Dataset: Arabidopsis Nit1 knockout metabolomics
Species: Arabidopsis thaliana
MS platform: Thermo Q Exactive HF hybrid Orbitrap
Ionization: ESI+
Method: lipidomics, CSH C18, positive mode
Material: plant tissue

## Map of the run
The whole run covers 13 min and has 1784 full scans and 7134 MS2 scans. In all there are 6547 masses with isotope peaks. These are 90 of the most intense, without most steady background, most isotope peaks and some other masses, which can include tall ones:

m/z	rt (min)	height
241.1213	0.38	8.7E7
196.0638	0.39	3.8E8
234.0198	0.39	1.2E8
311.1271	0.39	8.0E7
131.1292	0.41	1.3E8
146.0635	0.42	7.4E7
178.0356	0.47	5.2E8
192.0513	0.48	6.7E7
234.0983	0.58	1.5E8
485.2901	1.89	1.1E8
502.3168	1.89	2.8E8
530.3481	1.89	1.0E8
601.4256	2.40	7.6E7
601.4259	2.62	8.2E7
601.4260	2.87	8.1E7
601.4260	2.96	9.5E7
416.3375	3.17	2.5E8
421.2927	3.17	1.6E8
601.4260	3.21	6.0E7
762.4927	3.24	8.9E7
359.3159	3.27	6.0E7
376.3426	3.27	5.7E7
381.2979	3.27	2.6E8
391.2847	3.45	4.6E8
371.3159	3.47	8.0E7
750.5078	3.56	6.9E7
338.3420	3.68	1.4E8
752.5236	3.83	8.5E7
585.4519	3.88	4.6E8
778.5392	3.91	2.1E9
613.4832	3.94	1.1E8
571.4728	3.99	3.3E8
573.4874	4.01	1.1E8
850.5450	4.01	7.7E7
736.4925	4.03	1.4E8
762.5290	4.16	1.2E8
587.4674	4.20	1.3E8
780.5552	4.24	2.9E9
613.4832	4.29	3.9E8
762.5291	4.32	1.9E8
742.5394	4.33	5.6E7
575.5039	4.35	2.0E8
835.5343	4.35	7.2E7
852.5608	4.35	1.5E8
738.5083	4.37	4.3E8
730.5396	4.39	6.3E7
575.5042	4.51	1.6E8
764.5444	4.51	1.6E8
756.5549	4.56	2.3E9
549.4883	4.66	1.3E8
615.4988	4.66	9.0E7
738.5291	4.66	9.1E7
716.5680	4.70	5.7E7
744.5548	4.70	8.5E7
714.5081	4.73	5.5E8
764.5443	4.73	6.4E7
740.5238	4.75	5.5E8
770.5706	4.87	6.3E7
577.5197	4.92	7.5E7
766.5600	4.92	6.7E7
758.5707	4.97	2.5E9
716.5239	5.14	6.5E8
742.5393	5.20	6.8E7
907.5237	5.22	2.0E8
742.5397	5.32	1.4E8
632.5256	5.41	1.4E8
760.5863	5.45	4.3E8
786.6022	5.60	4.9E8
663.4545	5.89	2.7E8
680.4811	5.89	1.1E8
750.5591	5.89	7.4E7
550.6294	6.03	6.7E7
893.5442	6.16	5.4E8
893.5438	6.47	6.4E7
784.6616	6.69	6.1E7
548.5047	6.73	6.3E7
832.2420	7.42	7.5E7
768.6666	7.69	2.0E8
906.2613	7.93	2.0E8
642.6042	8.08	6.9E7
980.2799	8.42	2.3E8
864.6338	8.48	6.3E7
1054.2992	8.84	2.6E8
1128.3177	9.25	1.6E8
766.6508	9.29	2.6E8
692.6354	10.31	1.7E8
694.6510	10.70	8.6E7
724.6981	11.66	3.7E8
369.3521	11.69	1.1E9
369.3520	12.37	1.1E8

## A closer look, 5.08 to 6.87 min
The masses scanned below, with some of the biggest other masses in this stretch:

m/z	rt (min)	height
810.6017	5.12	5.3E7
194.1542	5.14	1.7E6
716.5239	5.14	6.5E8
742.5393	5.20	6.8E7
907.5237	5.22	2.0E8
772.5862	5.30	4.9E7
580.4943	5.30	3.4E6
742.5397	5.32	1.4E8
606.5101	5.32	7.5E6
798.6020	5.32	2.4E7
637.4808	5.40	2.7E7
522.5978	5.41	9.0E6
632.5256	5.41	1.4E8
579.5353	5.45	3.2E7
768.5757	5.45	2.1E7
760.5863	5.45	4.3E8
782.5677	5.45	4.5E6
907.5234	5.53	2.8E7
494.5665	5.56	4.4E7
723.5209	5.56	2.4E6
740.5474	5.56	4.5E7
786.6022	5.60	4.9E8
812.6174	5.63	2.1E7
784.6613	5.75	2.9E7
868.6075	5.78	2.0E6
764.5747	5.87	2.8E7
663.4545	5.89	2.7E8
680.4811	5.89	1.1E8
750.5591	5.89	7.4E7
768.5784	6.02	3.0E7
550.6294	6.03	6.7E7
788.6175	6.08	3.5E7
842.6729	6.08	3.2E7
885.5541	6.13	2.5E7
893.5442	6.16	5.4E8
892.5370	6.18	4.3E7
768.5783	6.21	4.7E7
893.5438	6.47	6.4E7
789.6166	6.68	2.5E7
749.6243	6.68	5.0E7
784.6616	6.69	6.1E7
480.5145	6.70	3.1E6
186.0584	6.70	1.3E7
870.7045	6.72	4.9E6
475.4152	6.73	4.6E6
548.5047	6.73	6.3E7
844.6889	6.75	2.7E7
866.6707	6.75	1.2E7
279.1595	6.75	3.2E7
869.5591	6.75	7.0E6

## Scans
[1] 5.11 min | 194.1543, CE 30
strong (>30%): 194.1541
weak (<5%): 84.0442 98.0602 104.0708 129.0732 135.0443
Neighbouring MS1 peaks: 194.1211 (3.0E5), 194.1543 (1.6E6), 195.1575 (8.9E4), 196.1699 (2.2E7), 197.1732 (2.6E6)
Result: Best ion formula, uncertain: C12H20NO+. This spectrum alone may not be enough to confirm it.

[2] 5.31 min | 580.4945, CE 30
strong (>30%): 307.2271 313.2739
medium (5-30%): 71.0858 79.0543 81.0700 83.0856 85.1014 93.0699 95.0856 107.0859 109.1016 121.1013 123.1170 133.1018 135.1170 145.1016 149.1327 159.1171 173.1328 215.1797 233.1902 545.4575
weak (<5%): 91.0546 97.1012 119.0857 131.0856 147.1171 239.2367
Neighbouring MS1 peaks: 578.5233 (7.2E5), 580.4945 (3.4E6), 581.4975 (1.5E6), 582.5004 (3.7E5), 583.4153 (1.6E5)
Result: DG 16:0_16:3, C35H62O5, [M+NH4]+; diacylglycerol by its class-specific fragments.
Peaks: 71.0858 = C5H11+; 79.0543 = C6H7+; 81.0700 = C6H9+; 83.0856 = C6H11+; 85.1014 = C6H13+; 91.0546 = C7H7+; 93.0699 = C7H9+; 95.0856 = C7H11+; 97.1012 = C7H13+; 107.0859 = C8H11+; 109.1016 = C8H13+; 119.0857 = C9H11+; 121.1013 = C9H13+; 123.1170 = C9H15+; 131.0856 = C10H11+; 133.1018 = C10H13+; 135.1170 = C10H15+; 145.1016 = C11H13+; 147.1171 = C11H15+; 149.1327 = C11H17+; 159.1171 = C12H15+; 173.1328 = C13H17+; 215.1797 = C16H23+; 233.1902 = C16H25O+; 239.2367 = C16H31O+; 307.2271 = C19H31O3+; 313.2739 = C19H37O3+; 545.4575 = C35H61O4+ (H2O + NH3 lost)

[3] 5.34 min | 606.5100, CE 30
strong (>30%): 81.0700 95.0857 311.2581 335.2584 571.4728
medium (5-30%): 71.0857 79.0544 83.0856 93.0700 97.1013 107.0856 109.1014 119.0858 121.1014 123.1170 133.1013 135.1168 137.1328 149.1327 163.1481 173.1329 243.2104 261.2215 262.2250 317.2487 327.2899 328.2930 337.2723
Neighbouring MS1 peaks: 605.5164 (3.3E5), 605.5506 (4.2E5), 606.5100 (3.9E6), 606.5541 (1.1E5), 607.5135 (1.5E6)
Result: [M+NH4]+ of DG 16:1_18:3, C37H64O5 (rule-based lipid annotation). Double-bond positions are not determined.
Peaks: 71.0857 = C5H11+; 79.0544 = C6H7+; 81.0700 = C6H9+; 83.0856 = C6H11+; 93.0700 = C7H9+; 95.0857 = C7H11+; 97.1013 = C7H13+; 107.0856 = C8H11+; 109.1014 = C8H13+; 119.0858 = C9H11+; 121.1014 = C9H13+; 123.1170 = C9H15+; 133.1013 = C10H13+; 135.1168 = C10H15+; 137.1328 = C10H17+; 149.1327 = C11H17+; 163.1481 = C12H19+; 173.1329 = C13H17+; 243.2104 = C18H27+; 261.2215 = C18H29O+; 311.2581 = C19H35O3+; 317.2487 = C21H33O2+; 327.2899 = C20H39O3+; 335.2584 = C21H35O3+; 571.4728 = C37H63O4+ (H2O + NH3 lost)

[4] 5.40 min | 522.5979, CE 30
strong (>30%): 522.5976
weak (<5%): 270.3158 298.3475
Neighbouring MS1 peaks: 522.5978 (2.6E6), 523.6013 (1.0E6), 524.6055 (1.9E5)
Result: The ion is C36H76N+. (p = 1.00). Class: Organonitrogen compounds.
Peaks: 270.3158 = C18H40N+; 298.3475 = C20H44N+; 522.5976 = precursor

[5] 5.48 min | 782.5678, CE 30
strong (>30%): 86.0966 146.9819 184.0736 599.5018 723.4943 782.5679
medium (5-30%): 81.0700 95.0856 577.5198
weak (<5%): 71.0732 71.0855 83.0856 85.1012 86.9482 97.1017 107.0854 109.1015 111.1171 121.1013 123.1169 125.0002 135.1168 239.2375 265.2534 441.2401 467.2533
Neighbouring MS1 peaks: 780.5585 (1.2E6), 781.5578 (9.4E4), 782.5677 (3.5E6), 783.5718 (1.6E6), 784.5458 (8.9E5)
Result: Lipid PC 34:1 (C42H82NO8P, [M+Na]+); chains and positions are not fixed. (p = 0.91).
Peaks: 71.0855 = C5H11+; 81.0700 = C6H9+; 83.0856 = C6H11+; 86.0966 = C5H12N+; 95.0856 = C7H11+; 109.1015 = C8H13+; 146.9819 = C2H5NaO4P+; 577.5198 = C37H69O4+; 599.5018 = C37H68NaO4+ (C5H14NO4P lost); 723.4943 = C39H73NaO8P+ (C3H9N lost); 782.5679 = precursor

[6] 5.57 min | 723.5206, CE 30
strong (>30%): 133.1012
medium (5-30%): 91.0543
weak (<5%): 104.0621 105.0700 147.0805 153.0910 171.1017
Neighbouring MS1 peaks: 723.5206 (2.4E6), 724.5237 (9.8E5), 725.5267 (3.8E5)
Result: Ranked ion formulas (unconfirmed): C45H71O7+, score 0.85. The first would be C45H70O7 as [M+H]+. Under C45H71O7+: fragment formulas: 133.1012 C10H13+, 105.0700 C8H9+, 91.0543 C7H7+. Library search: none.

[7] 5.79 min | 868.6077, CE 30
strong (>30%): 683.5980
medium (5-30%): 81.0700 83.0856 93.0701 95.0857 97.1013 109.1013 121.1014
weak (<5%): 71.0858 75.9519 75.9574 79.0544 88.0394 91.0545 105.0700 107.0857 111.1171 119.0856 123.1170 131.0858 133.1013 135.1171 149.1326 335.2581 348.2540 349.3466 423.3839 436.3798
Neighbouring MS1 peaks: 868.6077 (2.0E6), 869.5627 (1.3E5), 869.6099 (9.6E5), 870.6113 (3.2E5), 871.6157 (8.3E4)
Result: Lipid: PS 42:4 (C48H86NO10P, [M+H]+).
Peaks: 81.0700 = C6H9+; 83.0856 = C6H11+; 93.0701 = C7H9+; 95.0857 = C7H11+; 97.1013 = C7H13+; 109.1013 = C8H13+; 121.1014 = C9H13+; 349.3466 = C24H45O+; 683.5980 = C45H79O4+ (C3H8NO6P lost)

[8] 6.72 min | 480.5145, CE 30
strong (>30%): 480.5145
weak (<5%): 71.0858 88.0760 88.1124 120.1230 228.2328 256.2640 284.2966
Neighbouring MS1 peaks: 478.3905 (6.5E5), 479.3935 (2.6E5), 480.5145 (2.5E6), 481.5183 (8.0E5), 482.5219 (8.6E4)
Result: Ion C32H66NO+, likely [M+H]+ of C32H65NO; structure open. (p = 0.95). Class: Fatty Acyls.
Peaks: 71.0858 = C5H11+; 88.0760 = C4H10NO+; 88.1124 = C5H14N+; 228.2328 = C14H30NO+; 256.2640 = C16H34NO+; 480.5145 = precursor

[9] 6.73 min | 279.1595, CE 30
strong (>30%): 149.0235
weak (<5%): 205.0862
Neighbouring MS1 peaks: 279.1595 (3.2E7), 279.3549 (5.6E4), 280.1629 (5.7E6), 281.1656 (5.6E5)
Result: [M+H]+ of C16H22O4; a weak lead is Dibutyl phthalate, CCCCOC(=O)c1ccccc1C(=O)OCCCC or something close to it. (p = 0.62).
Peaks: 149.0235 = C8H5O3+ (C8H18O lost)
Possible structures for C16H22O4 [M+H]+ (probability): Dibutyl phthalate, CCCCOC(=O)c1ccccc1C(=O)OCCCC, p=48%; Diisobutyl phthalate, CC(C)COC(=O)c1ccccc1C(=O)OCC(C)C, p=7%; Octyl hydrogen phthalate, CCCCCCCCOC(=O)c1ccccc1C(=O)O, p=6%; something else, p=39%

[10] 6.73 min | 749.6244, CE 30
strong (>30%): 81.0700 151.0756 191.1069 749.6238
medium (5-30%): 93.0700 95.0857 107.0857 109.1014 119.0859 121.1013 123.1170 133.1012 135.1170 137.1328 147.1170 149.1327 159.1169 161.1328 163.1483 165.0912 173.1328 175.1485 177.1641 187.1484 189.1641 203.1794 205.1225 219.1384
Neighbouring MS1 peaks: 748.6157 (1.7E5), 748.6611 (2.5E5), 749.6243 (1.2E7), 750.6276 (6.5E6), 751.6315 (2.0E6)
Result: Best ion formula, uncertain: C53H81O2+. (p = 0.76).
Peaks: 81.0700 = C6H9+; 93.0700 = C7H9+; 95.0857 = C7H11+; 107.0857 = C8H11+; 109.1014 = C8H13+; 119.0859 = C9H11+; 121.1013 = C9H13+; 123.1170 = C9H15+; 133.1012 = C10H13+; 135.1170 = C10H15+; 137.1328 = C10H17+; 147.1170 = C11H15+; 149.1327 = C11H17+; 151.0756 = C9H11O2+; 159.1169 = C12H15+; 161.1328 = C12H17+; 163.1483 = C12H19+; 165.0912 = C10H13O2+; 173.1328 = C13H17+; 175.1485 = C13H19+; 177.1641 = C13H21+; 187.1484 = C14H19+; 189.1641 = C14H21+; 191.1069 = C12H15O2+; 203.1794 = C15H23+; 205.1225 = C13H17O2+; 219.1384 = C14H19O2+; 749.6238 = precursor
Possible structures for C53H80O2 [M+H]+ (probability): Plastoquinone, CC(C)=CCCC(C)=CCCC(C)=CCCC(C)=CCCC(C)=CCCC(C)=CCCC(C)=CCCC(C)=CCCC(C)=CCC1=CC(=O)C(C)=C(C)C1=O, p=23%; CC(C)=CCCC(C)=CCCC(C)=CCCC(C)=CCCC(C)=CCCC=C(C)CCC(C)=CCCC(C)=CCCC(C)=CCC1=CC(=O)C(C)=C(C)C1=O, p=4%; something else, p=73%

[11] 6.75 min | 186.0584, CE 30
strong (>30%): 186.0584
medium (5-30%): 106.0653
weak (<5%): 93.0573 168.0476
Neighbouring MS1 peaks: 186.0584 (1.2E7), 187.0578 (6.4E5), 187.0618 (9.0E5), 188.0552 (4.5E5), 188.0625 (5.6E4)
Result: Best ion formula, uncertain: C8H12NO2S+. This spectrum alone may not be enough to confirm it. (p = 0.80).
Peaks: 93.0573 = C6H7N+•; 106.0653 = C7H8N+ (CH4O2S lost); 168.0476 = C8H10NOS+ (H2O lost); 186.0584 = precursor

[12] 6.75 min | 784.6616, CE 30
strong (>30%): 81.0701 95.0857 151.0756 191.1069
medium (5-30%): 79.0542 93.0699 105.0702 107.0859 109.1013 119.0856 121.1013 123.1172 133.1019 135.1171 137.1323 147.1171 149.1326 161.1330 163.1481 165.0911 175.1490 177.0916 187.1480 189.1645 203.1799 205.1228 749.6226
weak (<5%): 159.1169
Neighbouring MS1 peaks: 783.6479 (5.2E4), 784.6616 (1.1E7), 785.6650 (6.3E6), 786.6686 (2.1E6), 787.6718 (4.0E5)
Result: Best ion formula, uncertain: C53H86NO3+. (p = 0.58).
Peaks: 79.0542 = C6H7+; 81.0701 = C6H9+; 93.0699 = C7H9+; 95.0857 = C7H11+; 105.0702 = C8H9+; 107.0859 = C8H11+; 109.1013 = C8H13+; 119.0856 = C9H11+; 121.1013 = C9H13+; 123.1172 = C9H15+; 133.1019 = C10H13+; 135.1171 = C10H15+; 137.1323 = C10H17+; 147.1171 = C11H15+; 149.1326 = C11H17+; 151.0756 = C9H11O2+; 159.1169 = C12H15+; 161.1330 = C12H17+; 163.1481 = C12H19+; 165.0911 = C10H13O2+; 175.1490 = C13H19+; 177.0916 = C11H13O2+; 187.1480 = C14H19+; 189.1645 = C14H21+; 191.1069 = C12H15O2+; 203.1799 = C15H23+; 205.1228 = C13H17O2+; 749.6226 = C53H81O2+ (H2O + NH3 lost)

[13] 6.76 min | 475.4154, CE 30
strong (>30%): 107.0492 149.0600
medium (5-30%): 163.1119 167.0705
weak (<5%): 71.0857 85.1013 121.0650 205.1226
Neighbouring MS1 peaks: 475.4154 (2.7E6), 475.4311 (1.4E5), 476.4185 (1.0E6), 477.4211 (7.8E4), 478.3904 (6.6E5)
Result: Likely octadecyl 3-(3-tert-butyl-4-hydroxyphenyl)propanoate, CCCCCCCCCCCCCCCCCCOC(=O)CCc1ccc(O)c(C(C)(C)C)c1 or a close isomer (C31H54O3, [M+H]+). (p = 0.71). Class: Fatty Acyls.
Peaks: 107.0492 = C7H7O+; 149.0600 = C9H9O2+; 163.1119 = C11H15O+; 167.0705 = C9H11O3+

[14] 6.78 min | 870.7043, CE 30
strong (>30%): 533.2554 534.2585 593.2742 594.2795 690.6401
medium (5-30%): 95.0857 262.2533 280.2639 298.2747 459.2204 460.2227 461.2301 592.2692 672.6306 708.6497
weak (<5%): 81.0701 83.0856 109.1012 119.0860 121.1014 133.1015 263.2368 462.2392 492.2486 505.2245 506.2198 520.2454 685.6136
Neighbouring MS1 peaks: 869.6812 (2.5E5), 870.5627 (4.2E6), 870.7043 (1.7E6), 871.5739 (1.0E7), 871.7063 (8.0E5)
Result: Best ion formula, uncertain: C50H96NO10+. Much of the strong signal is not assigned to this ion. The spectrum may be mixed.

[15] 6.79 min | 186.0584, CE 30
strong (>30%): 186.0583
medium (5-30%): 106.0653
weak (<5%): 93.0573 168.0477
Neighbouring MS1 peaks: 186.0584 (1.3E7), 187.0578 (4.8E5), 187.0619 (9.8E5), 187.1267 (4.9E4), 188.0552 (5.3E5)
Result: Best ion formula, uncertain: C8H12NO2S+. This spectrum alone may not be enough to confirm it. (p = 0.81).
Peaks: 93.0573 = C6H7N+•; 106.0653 = C7H8N+ (CH4O2S lost); 168.0477 = C8H10NOS+ (H2O lost); 186.0583 = precursor

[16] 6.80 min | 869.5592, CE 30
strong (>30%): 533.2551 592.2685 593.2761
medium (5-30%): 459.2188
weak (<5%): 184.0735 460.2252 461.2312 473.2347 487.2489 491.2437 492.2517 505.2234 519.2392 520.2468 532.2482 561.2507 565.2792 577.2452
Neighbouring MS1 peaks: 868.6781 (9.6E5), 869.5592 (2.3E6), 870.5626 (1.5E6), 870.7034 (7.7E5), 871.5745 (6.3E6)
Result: Best ion formula, uncertain: C55H73N4O5+. (p = 0.51).
Peaks: 459.2188 = C30H27N4O+; 533.2551 = C33H33N4O3+; 592.2685 = C35H36N4O5+•; 593.2761 = C35H37N4O5+
Possible structures for C55H72N4O5 [M+H]+ (probability): C=Cc1c(C)c2cc3nc(c4c5[nH]c(cc6nc(cc1[nH]2)C(C)=C6CC)c(C)c5C(=O)C4C(=O)OC)C(CCC(=O)OCC=C(C)CCC=C(C)CCCC(C)CCCC(C)C)C3C (in silico), p=13%; something else, p=87%

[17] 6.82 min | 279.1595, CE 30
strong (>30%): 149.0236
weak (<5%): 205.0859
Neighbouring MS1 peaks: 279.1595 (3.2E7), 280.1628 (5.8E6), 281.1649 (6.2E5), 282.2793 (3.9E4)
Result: [M+H]+ of C16H22O4; a weak lead is Dibutyl phthalate, CCCCOC(=O)c1ccccc1C(=O)OCCCC or something close to it. (p = 0.61).
Peaks: 149.0236 = C8H5O3+ (C8H18O lost)
Possible structures for C16H22O4 [M+H]+ (probability): Dibutyl phthalate, CCCCOC(=O)c1ccccc1C(=O)OCCCC, p=48%; Diisobutyl phthalate, CC(C)COC(=O)c1ccccc1C(=O)OCC(C)C, p=6%; Octyl hydrogen phthalate, CCCCCCCCOC(=O)c1ccccc1C(=O)O, p=5%; Butyl isobutyl phthalate, CCCCOC(=O)c1ccccc1C(=O)OCC(C)C, p=3%; something else, p=38%

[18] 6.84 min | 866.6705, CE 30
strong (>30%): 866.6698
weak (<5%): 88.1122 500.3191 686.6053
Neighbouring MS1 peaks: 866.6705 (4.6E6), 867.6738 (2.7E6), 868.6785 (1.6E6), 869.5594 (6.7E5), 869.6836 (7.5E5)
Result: Ion C48H93NNaO10+, likely [M+Na]+ of C48H93NO10; structure open. (p = 0.90). Class: Sphingolipids. This scan alone may not settle the call.
Peaks: 88.1122 = C5H14N+; 500.3191 = C24H47NNaO8+; 686.6053 = C42H81NNaO4+ (C6H12O6 lost); 866.6698 = precursor

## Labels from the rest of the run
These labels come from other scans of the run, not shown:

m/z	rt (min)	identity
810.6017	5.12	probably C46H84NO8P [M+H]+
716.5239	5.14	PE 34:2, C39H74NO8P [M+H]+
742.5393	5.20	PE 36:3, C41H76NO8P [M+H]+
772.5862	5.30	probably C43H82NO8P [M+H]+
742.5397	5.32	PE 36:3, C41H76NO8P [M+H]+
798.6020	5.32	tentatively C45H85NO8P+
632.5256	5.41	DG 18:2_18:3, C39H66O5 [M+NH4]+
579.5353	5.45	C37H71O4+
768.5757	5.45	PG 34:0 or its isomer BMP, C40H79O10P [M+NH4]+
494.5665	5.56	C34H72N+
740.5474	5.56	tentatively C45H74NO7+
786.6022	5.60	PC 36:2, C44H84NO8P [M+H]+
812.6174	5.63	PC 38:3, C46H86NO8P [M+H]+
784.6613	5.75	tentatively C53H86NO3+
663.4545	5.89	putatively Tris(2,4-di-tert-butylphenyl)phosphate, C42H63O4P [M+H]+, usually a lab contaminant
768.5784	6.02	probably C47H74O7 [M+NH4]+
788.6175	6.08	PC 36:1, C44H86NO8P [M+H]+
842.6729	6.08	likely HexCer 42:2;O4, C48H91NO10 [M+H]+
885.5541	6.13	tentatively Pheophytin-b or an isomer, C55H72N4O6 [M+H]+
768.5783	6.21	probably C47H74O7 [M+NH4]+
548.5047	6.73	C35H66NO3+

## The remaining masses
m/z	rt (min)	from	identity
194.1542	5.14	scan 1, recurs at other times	tentatively C12H20NO+ (perhaps background, or a peak's tail)
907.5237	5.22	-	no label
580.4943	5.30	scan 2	DG 16:0_16:3, C35H62O5 [M+NH4]+
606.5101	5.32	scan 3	DG 16:1_18:3, C37H64O5 [M+NH4]+
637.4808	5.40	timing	probably [M+Na]+ of the molecule that gives 632.5256 (DG 18:2_18:3)
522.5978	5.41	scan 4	C36H76N+
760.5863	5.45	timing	probably [M+H]+ of the molecule that gives 782.5677 (PC 34:1)
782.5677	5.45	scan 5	PC 34:1, C42H82NO8P [M+Na]+
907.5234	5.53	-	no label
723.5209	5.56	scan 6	no label
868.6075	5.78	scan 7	PS 42:4, C48H86NO10P [M+H]+
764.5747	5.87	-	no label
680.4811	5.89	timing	probably [M+NH4]+ of the molecule that gives 663.4545 (putatively Tris(2,4-di-tert-butylphenyl)phosphate), usually a lab contaminant
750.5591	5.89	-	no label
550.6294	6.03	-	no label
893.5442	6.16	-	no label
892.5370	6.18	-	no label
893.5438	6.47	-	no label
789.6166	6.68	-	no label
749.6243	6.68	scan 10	tentatively C53H81O2+
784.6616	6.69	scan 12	tentatively C53H86NO3+
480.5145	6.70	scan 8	probably C32H65NO [M+H]+
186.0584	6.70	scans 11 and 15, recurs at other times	tentatively C8H12NO2S+ (perhaps background, or a peak's tail)
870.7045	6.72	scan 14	tentatively C50H96NO10+ (the spectrum may be mixed)
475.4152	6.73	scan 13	likely octadecyl 3-(3-tert-butyl-4-hydroxyphenyl)propanoate or an isomer, C31H54O3 [M+H]+, usually a lab contaminant
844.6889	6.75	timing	probably [M+H]+ of the molecule that gives 866.6707 (C48H93NO10)
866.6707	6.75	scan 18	probably C48H93NO10 [M+Na]+
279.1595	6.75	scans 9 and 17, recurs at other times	tentatively Dibutyl phthalate or an isomer, C16H22O4 [M+H]+, usually a lab contaminant (perhaps background, or a peak's tail)
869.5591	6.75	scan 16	tentatively C55H73N4O5+

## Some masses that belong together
- At 5.41 min, 2 masses probably come from one molecule, DG 18:2_18:3 (C39H66O5): 632.5256 [M+NH4]+ and 637.4808 [M+Na]+.
- At 5.45 min, 2 masses probably come from one molecule, PC 34:1 (C42H82NO8P): 782.5677 [M+Na]+ and 760.5863 [M+H]+.
- At 5.89 min, 2 masses probably come from one molecule, putatively Tris(2,4-di-tert-butylphenyl)phosphate (C42H63O4P), usually a lab contaminant: 663.4545 [M+H]+ and 680.4811 [M+NH4]+.
- At 6.75 min, 2 masses probably come from one molecule, C48H93NO10: 866.6707 [M+Na]+ and 844.6889 [M+H]+.